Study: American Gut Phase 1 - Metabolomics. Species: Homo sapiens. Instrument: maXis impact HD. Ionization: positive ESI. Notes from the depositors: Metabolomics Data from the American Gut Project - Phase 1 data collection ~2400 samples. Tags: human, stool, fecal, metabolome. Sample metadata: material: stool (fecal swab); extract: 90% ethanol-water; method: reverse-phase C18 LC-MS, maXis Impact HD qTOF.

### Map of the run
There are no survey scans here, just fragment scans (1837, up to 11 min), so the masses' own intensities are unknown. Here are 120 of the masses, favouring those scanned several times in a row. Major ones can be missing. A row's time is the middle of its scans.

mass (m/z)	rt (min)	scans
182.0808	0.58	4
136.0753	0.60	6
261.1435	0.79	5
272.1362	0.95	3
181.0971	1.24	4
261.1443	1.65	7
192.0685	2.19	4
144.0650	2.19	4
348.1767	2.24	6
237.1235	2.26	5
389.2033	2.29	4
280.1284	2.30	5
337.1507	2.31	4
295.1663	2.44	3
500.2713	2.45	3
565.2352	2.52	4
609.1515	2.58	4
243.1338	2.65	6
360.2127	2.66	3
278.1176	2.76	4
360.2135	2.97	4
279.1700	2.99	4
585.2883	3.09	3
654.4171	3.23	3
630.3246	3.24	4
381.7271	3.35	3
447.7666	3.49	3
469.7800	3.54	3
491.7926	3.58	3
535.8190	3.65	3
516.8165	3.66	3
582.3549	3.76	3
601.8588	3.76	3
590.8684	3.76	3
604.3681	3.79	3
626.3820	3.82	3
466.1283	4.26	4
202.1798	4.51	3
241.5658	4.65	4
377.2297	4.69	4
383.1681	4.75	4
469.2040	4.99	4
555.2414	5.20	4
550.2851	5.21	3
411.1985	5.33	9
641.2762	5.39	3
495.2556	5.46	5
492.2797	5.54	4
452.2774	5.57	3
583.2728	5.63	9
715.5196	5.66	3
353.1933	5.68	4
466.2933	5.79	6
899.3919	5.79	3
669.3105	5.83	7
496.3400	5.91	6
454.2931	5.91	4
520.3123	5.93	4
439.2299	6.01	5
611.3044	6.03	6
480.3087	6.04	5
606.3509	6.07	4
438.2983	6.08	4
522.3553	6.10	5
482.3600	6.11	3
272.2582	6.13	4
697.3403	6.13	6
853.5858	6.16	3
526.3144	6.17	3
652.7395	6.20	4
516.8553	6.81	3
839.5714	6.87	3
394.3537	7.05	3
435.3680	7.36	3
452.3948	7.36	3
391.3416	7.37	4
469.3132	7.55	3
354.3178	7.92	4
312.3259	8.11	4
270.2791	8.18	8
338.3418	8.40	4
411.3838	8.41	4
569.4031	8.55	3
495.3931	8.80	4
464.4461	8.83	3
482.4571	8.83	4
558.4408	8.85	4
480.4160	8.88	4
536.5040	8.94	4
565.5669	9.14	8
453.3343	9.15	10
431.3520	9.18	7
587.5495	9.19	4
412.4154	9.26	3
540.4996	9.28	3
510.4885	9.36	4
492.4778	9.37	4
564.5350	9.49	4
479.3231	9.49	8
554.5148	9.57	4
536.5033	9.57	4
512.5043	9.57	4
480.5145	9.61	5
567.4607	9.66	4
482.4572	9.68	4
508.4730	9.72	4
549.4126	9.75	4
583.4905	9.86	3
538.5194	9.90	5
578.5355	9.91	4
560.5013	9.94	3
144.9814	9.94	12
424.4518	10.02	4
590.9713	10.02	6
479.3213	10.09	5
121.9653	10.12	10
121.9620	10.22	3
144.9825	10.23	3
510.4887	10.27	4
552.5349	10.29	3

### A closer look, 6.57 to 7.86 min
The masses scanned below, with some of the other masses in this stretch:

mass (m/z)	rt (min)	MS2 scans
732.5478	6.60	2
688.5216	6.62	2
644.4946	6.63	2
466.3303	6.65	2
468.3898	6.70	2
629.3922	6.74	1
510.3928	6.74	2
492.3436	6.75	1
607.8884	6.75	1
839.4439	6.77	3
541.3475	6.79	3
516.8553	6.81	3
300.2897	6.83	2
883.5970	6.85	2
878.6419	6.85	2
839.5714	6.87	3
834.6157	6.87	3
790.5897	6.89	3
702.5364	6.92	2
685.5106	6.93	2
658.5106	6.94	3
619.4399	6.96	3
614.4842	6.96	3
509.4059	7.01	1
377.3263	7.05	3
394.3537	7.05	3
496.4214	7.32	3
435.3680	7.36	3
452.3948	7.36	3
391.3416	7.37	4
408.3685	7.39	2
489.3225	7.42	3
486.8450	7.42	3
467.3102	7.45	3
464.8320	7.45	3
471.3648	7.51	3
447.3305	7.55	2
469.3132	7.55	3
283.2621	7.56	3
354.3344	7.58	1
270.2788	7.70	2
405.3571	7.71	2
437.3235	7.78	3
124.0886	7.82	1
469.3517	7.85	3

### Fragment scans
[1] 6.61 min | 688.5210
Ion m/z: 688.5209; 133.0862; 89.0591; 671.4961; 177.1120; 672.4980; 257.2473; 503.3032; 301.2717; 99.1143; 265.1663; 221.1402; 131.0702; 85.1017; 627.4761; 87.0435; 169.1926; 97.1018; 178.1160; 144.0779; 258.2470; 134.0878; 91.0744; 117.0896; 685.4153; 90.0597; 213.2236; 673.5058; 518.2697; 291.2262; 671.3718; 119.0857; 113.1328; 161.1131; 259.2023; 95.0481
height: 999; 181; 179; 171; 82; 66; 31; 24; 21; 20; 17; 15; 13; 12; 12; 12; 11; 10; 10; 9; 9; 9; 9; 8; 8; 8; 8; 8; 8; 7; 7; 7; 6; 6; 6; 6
Ion C34H74NO12+, likely [M+NH4]+ of C34H70O12; structure open. Confidence 0.87. Likely class: Organooxygen compounds.
Possible structures for C34H70O12 [M+NH4]+ (probability): CCCCCCCCCCCCOCCOCCOCCOCCOCCOCCOCCOCCOCCOCCOCCO: 0.48; something else: 0.52
Annotated peaks: 85.1017: C6H13+; 87.0435: C4H7O2+; 89.0591: C4H9O2+; 91.0744: C4H11O2+; 97.1018: C7H13+; 131.0702: C6H11O3+; 133.0862: C6H13O3+; 257.2473: C16H33O2+; 301.2717: C18H37O3+; 503.3032: C22H47O12+ (C12H27N lost); 688.5209: C34H74NO12+ (precursor)

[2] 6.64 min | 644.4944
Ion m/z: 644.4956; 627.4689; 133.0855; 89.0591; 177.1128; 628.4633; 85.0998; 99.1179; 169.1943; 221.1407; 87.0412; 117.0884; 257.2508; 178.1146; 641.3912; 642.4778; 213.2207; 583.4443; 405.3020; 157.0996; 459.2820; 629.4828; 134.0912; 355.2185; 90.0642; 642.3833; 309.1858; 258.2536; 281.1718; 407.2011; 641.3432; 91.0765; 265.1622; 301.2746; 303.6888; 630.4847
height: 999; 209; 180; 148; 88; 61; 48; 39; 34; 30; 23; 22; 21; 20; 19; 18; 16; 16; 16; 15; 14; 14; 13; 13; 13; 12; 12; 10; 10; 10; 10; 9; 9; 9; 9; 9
Ion formula C32H70NO11+; adduct and structure open. Confidence 0.98. Likely class: Organooxygen compounds.
Annotated peaks: 89.0591: C4H9O2+; 133.0855: C6H13O3+; 169.1943: C12H25+; 213.2207: C14H29O+; 221.1407: C13H19NO2+•; 265.1622: C12H25O6+; 309.1858: C21H25O2+; 627.4689: C32H67O11+ (NH3 lost); 628.4633: C31H66NO11+ (CH4 lost); 644.4956: C32H70NO11+ (precursor)

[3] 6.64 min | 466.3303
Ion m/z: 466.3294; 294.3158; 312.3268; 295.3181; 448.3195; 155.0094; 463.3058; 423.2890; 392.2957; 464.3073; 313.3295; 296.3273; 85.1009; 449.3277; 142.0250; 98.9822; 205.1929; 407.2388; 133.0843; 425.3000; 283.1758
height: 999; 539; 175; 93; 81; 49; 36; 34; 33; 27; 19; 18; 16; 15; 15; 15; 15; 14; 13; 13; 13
Ion C23H49NO6P+, likely [M+H]+ of C23H48NO6P; structure open. Confidence 0.95.
Possible structures for C23H48NO6P [M+H]+ (probability): CCCCCCCCC=CCCCCCCCCNCCOP(=O)(O)OCC(O)CO (in silico): 0.09; something else: 0.91
Annotated peaks: 155.0094: C3H8O5P+; 294.3158: C20H40N+ (C3H9O6P lost); 312.3268: C20H42NO+ (C3H7O5P lost); 448.3195: C23H47NO5P+ (H2O lost); 466.3294: C23H49NO6P+ (precursor)

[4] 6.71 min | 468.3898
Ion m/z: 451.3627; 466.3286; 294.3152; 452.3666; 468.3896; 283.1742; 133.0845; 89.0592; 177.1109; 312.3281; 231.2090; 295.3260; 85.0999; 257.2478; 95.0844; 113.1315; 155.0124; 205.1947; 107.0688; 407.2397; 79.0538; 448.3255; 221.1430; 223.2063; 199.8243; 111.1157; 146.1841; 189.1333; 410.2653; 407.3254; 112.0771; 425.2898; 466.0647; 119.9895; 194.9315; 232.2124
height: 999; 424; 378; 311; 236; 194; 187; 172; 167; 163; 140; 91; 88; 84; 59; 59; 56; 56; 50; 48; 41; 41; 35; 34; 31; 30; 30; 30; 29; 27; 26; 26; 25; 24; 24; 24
Ion C24H54NO7+, likely [M+NH4]+ of C24H50O7; structure open. Confidence 0.92.
Possible structures for C24H50O7 [M+NH4]+ (probability): Hexaethylene glycol monododecyl ether, CCCCCCCCCCCCOCCOCCOCCOCCOCCOCCO: 0.50; something else: 0.50
Annotated peaks: 79.0538: C6H7+; 95.0844: C7H11+; 113.1315: C8H17+; 205.1947: C15H25+; 231.2090: C17H27+; 257.2478: C16H33O2+; 283.1742: C12H27O7+ (C12H27N lost); 451.3627: C24H51O7+ (NH3 lost); 468.3896: C24H54NO7+ (precursor)

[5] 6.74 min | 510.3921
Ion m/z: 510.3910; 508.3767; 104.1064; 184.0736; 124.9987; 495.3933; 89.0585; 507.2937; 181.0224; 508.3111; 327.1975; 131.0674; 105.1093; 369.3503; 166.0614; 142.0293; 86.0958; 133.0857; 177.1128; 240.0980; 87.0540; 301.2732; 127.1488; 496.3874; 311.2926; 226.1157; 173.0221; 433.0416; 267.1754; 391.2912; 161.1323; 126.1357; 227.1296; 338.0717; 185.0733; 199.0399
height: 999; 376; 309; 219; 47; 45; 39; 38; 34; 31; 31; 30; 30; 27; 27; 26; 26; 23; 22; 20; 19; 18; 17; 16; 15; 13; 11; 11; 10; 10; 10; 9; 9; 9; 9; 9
Ion formula C26H57NO6P+; adduct and structure open. Confidence 1.00. Likely class: Glycerophospholipids.
Annotated peaks: 86.0958: C5H12N+; 104.1064: C5H14NO+; 124.9987: C2H6O4P+; 166.0614: C5H13NO3P+; 184.0736: C5H15NO4P+; 240.0980: C8H19NO5P+; 301.2732: C18H37O3+; 510.3910: C26H57NO6P+ (precursor)

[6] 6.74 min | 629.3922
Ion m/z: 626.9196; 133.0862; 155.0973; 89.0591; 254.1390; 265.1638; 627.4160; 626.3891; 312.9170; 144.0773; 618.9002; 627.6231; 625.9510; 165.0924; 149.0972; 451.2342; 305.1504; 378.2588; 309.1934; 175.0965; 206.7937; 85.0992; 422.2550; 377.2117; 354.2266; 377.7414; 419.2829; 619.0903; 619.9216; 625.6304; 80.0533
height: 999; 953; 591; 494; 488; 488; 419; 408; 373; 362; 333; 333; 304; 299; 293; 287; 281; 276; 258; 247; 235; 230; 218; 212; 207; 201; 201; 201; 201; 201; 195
Fragments with one fitting formula: 133.0862 C6H13O3+, 89.0591 C4H9O2+. Often a marker: 133.0862 (polyethylene glycol unit), 89.0591 (polyethylene glycol unit); isomers are possible. No confident formula. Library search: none.

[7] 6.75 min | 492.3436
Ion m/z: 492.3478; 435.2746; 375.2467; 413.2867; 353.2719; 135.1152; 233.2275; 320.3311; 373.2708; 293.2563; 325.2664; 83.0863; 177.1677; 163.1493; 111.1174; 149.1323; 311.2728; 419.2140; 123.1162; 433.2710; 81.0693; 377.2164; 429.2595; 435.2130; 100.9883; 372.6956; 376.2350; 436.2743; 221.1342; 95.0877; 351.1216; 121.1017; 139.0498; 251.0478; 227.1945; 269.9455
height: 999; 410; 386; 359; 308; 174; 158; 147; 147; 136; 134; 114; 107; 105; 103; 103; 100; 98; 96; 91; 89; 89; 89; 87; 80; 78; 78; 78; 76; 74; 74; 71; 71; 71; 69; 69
Neutral losses: C3H9N to 433.2710. Fragments with one fitting formula: 149.1323 C11H17+, 139.0498 C6H7N2O2+, 123.1162 C9H15+, 121.1017 C9H13+, 111.1174 C8H15+, 81.0693 C6H9+. No confident formula. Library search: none.

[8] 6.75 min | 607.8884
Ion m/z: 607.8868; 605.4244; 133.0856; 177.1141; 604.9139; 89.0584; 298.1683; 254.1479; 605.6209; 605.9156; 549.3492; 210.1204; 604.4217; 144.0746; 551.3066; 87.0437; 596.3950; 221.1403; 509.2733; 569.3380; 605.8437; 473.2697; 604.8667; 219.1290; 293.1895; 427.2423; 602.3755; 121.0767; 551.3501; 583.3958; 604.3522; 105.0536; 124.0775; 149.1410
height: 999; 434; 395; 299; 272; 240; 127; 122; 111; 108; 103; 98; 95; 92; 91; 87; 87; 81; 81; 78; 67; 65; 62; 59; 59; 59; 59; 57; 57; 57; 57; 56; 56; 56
Fragments with one fitting formula: 105.0536 C4H9O3+, 89.0584 C4H9O2+, 87.0437 C4H7O2+. Often a marker: 89.0584 (polyethylene glycol unit); isomers are possible. No confident formula. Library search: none.

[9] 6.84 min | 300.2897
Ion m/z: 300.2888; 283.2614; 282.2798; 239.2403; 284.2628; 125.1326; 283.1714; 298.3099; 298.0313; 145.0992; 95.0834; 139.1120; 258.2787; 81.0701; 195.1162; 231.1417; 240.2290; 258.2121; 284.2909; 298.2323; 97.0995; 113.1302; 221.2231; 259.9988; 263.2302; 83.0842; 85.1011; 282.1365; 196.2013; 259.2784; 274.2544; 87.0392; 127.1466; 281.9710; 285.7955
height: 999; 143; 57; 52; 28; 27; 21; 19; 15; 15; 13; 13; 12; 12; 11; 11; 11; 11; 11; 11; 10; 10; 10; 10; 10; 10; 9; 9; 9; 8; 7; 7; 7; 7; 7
Ion C18H38NO2+, likely [M+H]+ of C18H37NO2; structure open. Confidence 0.90.
Possible structures for C18H37NO2 [M+H]+ (probability): Palmitoylethanolamide, CCCCCCCCCCCCCCCC(=O)NCCO: 0.07; something else: 0.93
Annotated peaks: 81.0701: C6H9+; 83.0842: C6H11+; 85.1011: C6H13+; 125.1326: C9H17+ (C9H21NO2 lost); 139.1120: C9H15O+; 258.2787: C16H36NO+ (C2H2O lost); 282.2798: C18H36NO+ (H2O lost); 283.2614: C18H35O2+ (NH3 lost); 300.2888: C18H38NO2+ (precursor)

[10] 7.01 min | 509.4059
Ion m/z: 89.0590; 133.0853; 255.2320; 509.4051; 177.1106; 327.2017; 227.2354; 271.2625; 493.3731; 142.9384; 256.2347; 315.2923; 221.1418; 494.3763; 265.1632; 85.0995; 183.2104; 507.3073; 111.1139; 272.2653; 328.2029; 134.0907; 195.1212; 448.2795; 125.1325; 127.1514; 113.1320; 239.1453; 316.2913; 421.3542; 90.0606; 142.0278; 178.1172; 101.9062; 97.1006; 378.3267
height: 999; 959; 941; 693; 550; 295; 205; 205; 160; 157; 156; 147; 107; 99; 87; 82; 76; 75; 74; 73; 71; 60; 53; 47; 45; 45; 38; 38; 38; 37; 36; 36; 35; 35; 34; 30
Ion C27H57O8+, likely [M+H]+ of C27H56O8; structure open. Confidence 0.94.
Possible structures for C27H56O8 [M+H]+ (probability): CCCCCCCCCCCCCOCCOCCOCCOCCOCCOCCOCCO: 0.20; CC(C)CCCCCCCCCCOCCOCCOCCOCCOCCOCCOCCO: 0.05; something else: 0.75
Annotated peaks: 125.1325: C9H17+; 183.2104: C13H27+; 195.1212: C8H19O5+; 227.2354: C15H31O+; 255.2320: C16H31O2+; 265.1632: C12H25O6+; 271.2625: C17H35O2+; 327.2017: C14H31O8+ (C13H26 lost); 493.3731: C26H53O8+ (CH4 lost); 509.4051: C27H57O8+ (precursor)

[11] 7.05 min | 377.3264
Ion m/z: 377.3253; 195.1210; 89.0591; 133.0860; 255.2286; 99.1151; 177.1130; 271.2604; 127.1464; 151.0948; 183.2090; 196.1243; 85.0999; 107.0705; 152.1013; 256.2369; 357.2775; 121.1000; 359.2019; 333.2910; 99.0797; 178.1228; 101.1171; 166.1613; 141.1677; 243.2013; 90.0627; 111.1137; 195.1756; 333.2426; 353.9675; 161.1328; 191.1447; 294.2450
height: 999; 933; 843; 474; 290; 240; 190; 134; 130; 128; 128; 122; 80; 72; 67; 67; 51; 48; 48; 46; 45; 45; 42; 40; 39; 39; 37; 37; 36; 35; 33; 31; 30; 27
Ion C21H45O5+, likely [M+H]+ of C21H44O5; structure open. Confidence 0.97. Likely class: Organooxygen compounds.
Possible structures for C21H44O5 [M+H]+ (probability): 2-[2-[2-(2-tridecoxyethoxy)ethoxy]ethoxy]ethanol, CCCCCCCCCCCCCOCCOCCOCCOCCO: 0.48; something else: 0.52
Annotated peaks: 85.0999: C6H13+; 99.0797: C6H11O+; 107.0705: C4H11O3+; 121.1000: C9H13+; 183.2090: C13H27+ (C8H18O5 lost); 195.1210: C8H19O5+ (C13H26 lost); 377.3253: C21H45O5+ (precursor)

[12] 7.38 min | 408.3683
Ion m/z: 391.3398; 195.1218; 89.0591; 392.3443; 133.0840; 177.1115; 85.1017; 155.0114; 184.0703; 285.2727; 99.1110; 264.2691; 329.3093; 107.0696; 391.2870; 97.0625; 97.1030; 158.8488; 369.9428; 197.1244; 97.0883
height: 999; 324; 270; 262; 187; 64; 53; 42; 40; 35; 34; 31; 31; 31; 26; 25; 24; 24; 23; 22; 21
[M+NH4]+ of C22H46O5; a weak lead is 2-[2-[2-(2-tetradecoxyethoxy)ethoxy]ethoxy]ethanol, CCCCCCCCCCCCCCOCCOCCOCCOCCO or something close to it. Confidence 0.61.
Annotated peaks: 85.1017: C6H13+; 195.1218: C8H19O5+; 391.3398: C22H47O5+ (NH3 lost)

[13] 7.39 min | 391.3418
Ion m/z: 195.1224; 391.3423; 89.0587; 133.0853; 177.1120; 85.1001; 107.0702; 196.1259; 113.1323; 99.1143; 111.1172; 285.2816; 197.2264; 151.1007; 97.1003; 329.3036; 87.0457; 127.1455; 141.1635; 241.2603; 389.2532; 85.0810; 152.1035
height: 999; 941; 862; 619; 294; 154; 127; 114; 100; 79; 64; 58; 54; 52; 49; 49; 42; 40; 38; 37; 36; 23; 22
Comes out with scan 12, and the two masses fit one molecule, C22H46O5, as [M+NH4]+ there and [M+H]+ here. That would make the ion C22H47O5+.
Annotated peaks: 85.1001: C6H13+; 97.1003: C7H13+; 107.0702: C4H11O3+; 111.1172: C8H15+; 113.1323: C8H17+; 141.1635: C10H21+; 195.1224: C8H19O5+ (C14H28 lost); 197.2264: C14H29+ (C8H18O5 lost); 391.3423: C22H47O5+ (precursor)

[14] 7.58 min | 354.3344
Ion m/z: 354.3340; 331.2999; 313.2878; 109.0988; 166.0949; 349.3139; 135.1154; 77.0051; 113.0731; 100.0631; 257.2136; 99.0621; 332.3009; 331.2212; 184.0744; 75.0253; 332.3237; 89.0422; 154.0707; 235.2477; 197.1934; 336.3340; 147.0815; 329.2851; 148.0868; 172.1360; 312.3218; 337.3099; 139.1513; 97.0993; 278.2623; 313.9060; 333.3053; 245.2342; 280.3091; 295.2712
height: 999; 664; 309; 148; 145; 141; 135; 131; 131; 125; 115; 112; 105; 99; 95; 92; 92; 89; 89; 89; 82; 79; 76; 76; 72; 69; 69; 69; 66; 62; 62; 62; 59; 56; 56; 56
Ion formula probably C22H44NO2+. A better scan would help confirm this. Much of the strong signal is not assigned to this ion.

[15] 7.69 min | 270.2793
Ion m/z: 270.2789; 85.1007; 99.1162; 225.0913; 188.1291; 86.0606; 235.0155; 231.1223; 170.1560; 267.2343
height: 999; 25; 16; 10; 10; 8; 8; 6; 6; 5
Ion formula C17H36NO+; adduct and structure open. Confidence 0.91.
Possible structures for C17H35NO [M+H]+ (probability): N-(2-methyltetradecan-3-yl)acetamide, CCCCCCCCCCCC(NC(C)=O)C(C)C: 0.12; Capsi-amide, CC(=O)NCCCCCCCCCCCCC(C)C: 0.04; CCC(C)(C)CC(C)(C(=O)NC(C)C)C(C)(C)CC: 0.04; something else: 0.80
Annotated peaks: 85.1007: C6H13+ (C11H23NO lost); 86.0606: C4H8NO+ (C13H28 lost); 99.1162: C7H15+ (C10H21NO lost); 270.2789: C17H36NO+ (precursor)

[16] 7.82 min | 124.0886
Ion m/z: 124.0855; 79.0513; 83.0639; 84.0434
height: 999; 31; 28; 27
Ion formula probably C6H10N3+.

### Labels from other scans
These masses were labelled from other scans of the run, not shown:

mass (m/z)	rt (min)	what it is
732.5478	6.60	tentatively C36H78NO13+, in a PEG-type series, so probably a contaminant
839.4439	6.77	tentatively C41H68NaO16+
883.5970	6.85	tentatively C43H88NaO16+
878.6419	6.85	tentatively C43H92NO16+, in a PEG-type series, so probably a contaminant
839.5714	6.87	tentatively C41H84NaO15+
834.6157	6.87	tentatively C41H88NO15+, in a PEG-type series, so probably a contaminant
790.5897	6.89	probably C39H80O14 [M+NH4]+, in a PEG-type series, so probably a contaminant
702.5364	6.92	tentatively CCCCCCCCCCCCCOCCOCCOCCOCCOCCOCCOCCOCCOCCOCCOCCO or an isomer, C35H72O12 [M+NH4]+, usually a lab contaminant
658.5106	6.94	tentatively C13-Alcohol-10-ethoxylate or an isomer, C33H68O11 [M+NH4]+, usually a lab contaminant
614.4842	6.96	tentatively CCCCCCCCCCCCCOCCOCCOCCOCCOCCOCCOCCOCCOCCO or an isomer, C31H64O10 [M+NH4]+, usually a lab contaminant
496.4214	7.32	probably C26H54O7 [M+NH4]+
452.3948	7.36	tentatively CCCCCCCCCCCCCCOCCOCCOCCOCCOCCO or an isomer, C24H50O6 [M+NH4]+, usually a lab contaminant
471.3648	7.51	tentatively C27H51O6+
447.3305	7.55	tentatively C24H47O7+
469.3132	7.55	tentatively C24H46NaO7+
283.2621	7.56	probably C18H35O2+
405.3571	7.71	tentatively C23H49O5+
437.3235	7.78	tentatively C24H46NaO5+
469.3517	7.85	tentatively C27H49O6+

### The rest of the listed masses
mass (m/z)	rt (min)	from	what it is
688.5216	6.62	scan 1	probably C34H70O12 [M+NH4]+, in a PEG-type series, so probably a contaminant
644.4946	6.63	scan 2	C32H70NO11+, in a PEG-type series, so probably a contaminant
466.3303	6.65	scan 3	probably C23H48NO6P [M+H]+
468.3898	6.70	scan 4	probably C24H50O7 [M+NH4]+, in a PEG-type series, so probably a contaminant
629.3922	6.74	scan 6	unknown
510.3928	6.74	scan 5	C26H57NO6P+
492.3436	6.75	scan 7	unknown
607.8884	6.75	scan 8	unknown
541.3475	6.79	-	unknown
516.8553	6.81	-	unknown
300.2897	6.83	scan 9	probably C18H37NO2 [M+H]+
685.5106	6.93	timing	probably [M+H]+ of the molecule that gives 702.5364 (C35H72O12), usually a lab contaminant
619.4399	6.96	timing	probably [M+Na]+ of the molecule that gives 614.4842 (tentatively CCCCCCCCCCCCCOCCOCCOCCOCCOCCOCCOCCOCCOCCO or an isomer), usually a lab contaminant
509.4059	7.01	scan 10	probably C27H56O8 [M+H]+
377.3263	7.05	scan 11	probably C21H44O5 [M+H]+
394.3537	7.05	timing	probably [M+NH4]+ of the molecule that gives 377.3263 (C21H44O5)
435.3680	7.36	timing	probably [M+H]+ of the molecule that gives 452.3948 (tentatively CCCCCCCCCCCCCCOCCOCCOCCOCCOCCO or an isomer), usually a lab contaminant
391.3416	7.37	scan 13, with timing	probably [M+H]+ of the molecule that gives 408.3685 (C22H46O5), usually a lab contaminant
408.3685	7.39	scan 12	tentatively 2-[2-[2-(2-tetradecoxyethoxy)ethoxy]ethoxy]ethanol or an isomer, C22H46O5 [M+NH4]+, usually a lab contaminant
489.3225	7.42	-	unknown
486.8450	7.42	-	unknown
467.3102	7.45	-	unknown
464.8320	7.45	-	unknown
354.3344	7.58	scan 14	tentatively C22H44NO2+ (the spectrum may be mixed)
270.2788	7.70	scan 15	C17H36NO+
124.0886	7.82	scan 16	tentatively C6H10N3+

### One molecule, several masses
- At 6.92 min, 2 masses probably come from one molecule, tentatively CCCCCCCCCCCCCOCCOCCOCCOCCOCCOCCOCCOCCOCCOCCOCCO or an isomer (C35H72O12), usually a lab contaminant: 702.5364 [M+NH4]+ and 685.5106 [M+H]+.
- At 6.96 min, 2 masses probably come from one molecule, tentatively CCCCCCCCCCCCCOCCOCCOCCOCCOCCOCCOCCOCCOCCO or an isomer (C31H64O10), usually a lab contaminant: 614.4842 [M+NH4]+ and 619.4399 [M+Na]+.
- At 7.05 min, 2 masses probably come from one molecule, C21H44O5: 377.3263 [M+H]+ and 394.3537 [M+NH4]+.
- At 7.36 min, 2 masses probably come from one molecule, tentatively CCCCCCCCCCCCCCOCCOCCOCCOCCOCCO or an isomer (C24H50O6), usually a lab contaminant: 452.3948 [M+NH4]+ and 435.3680 [M+H]+.
- At 7.39 min, 2 masses probably come from one molecule, tentatively 2-[2-[2-(2-tetradecoxyethoxy)ethoxy]ethoxy]ethanol or an isomer (C22H46O5), usually a lab contaminant: 408.3685 [M+NH4]+ and 391.3416 [M+H]+.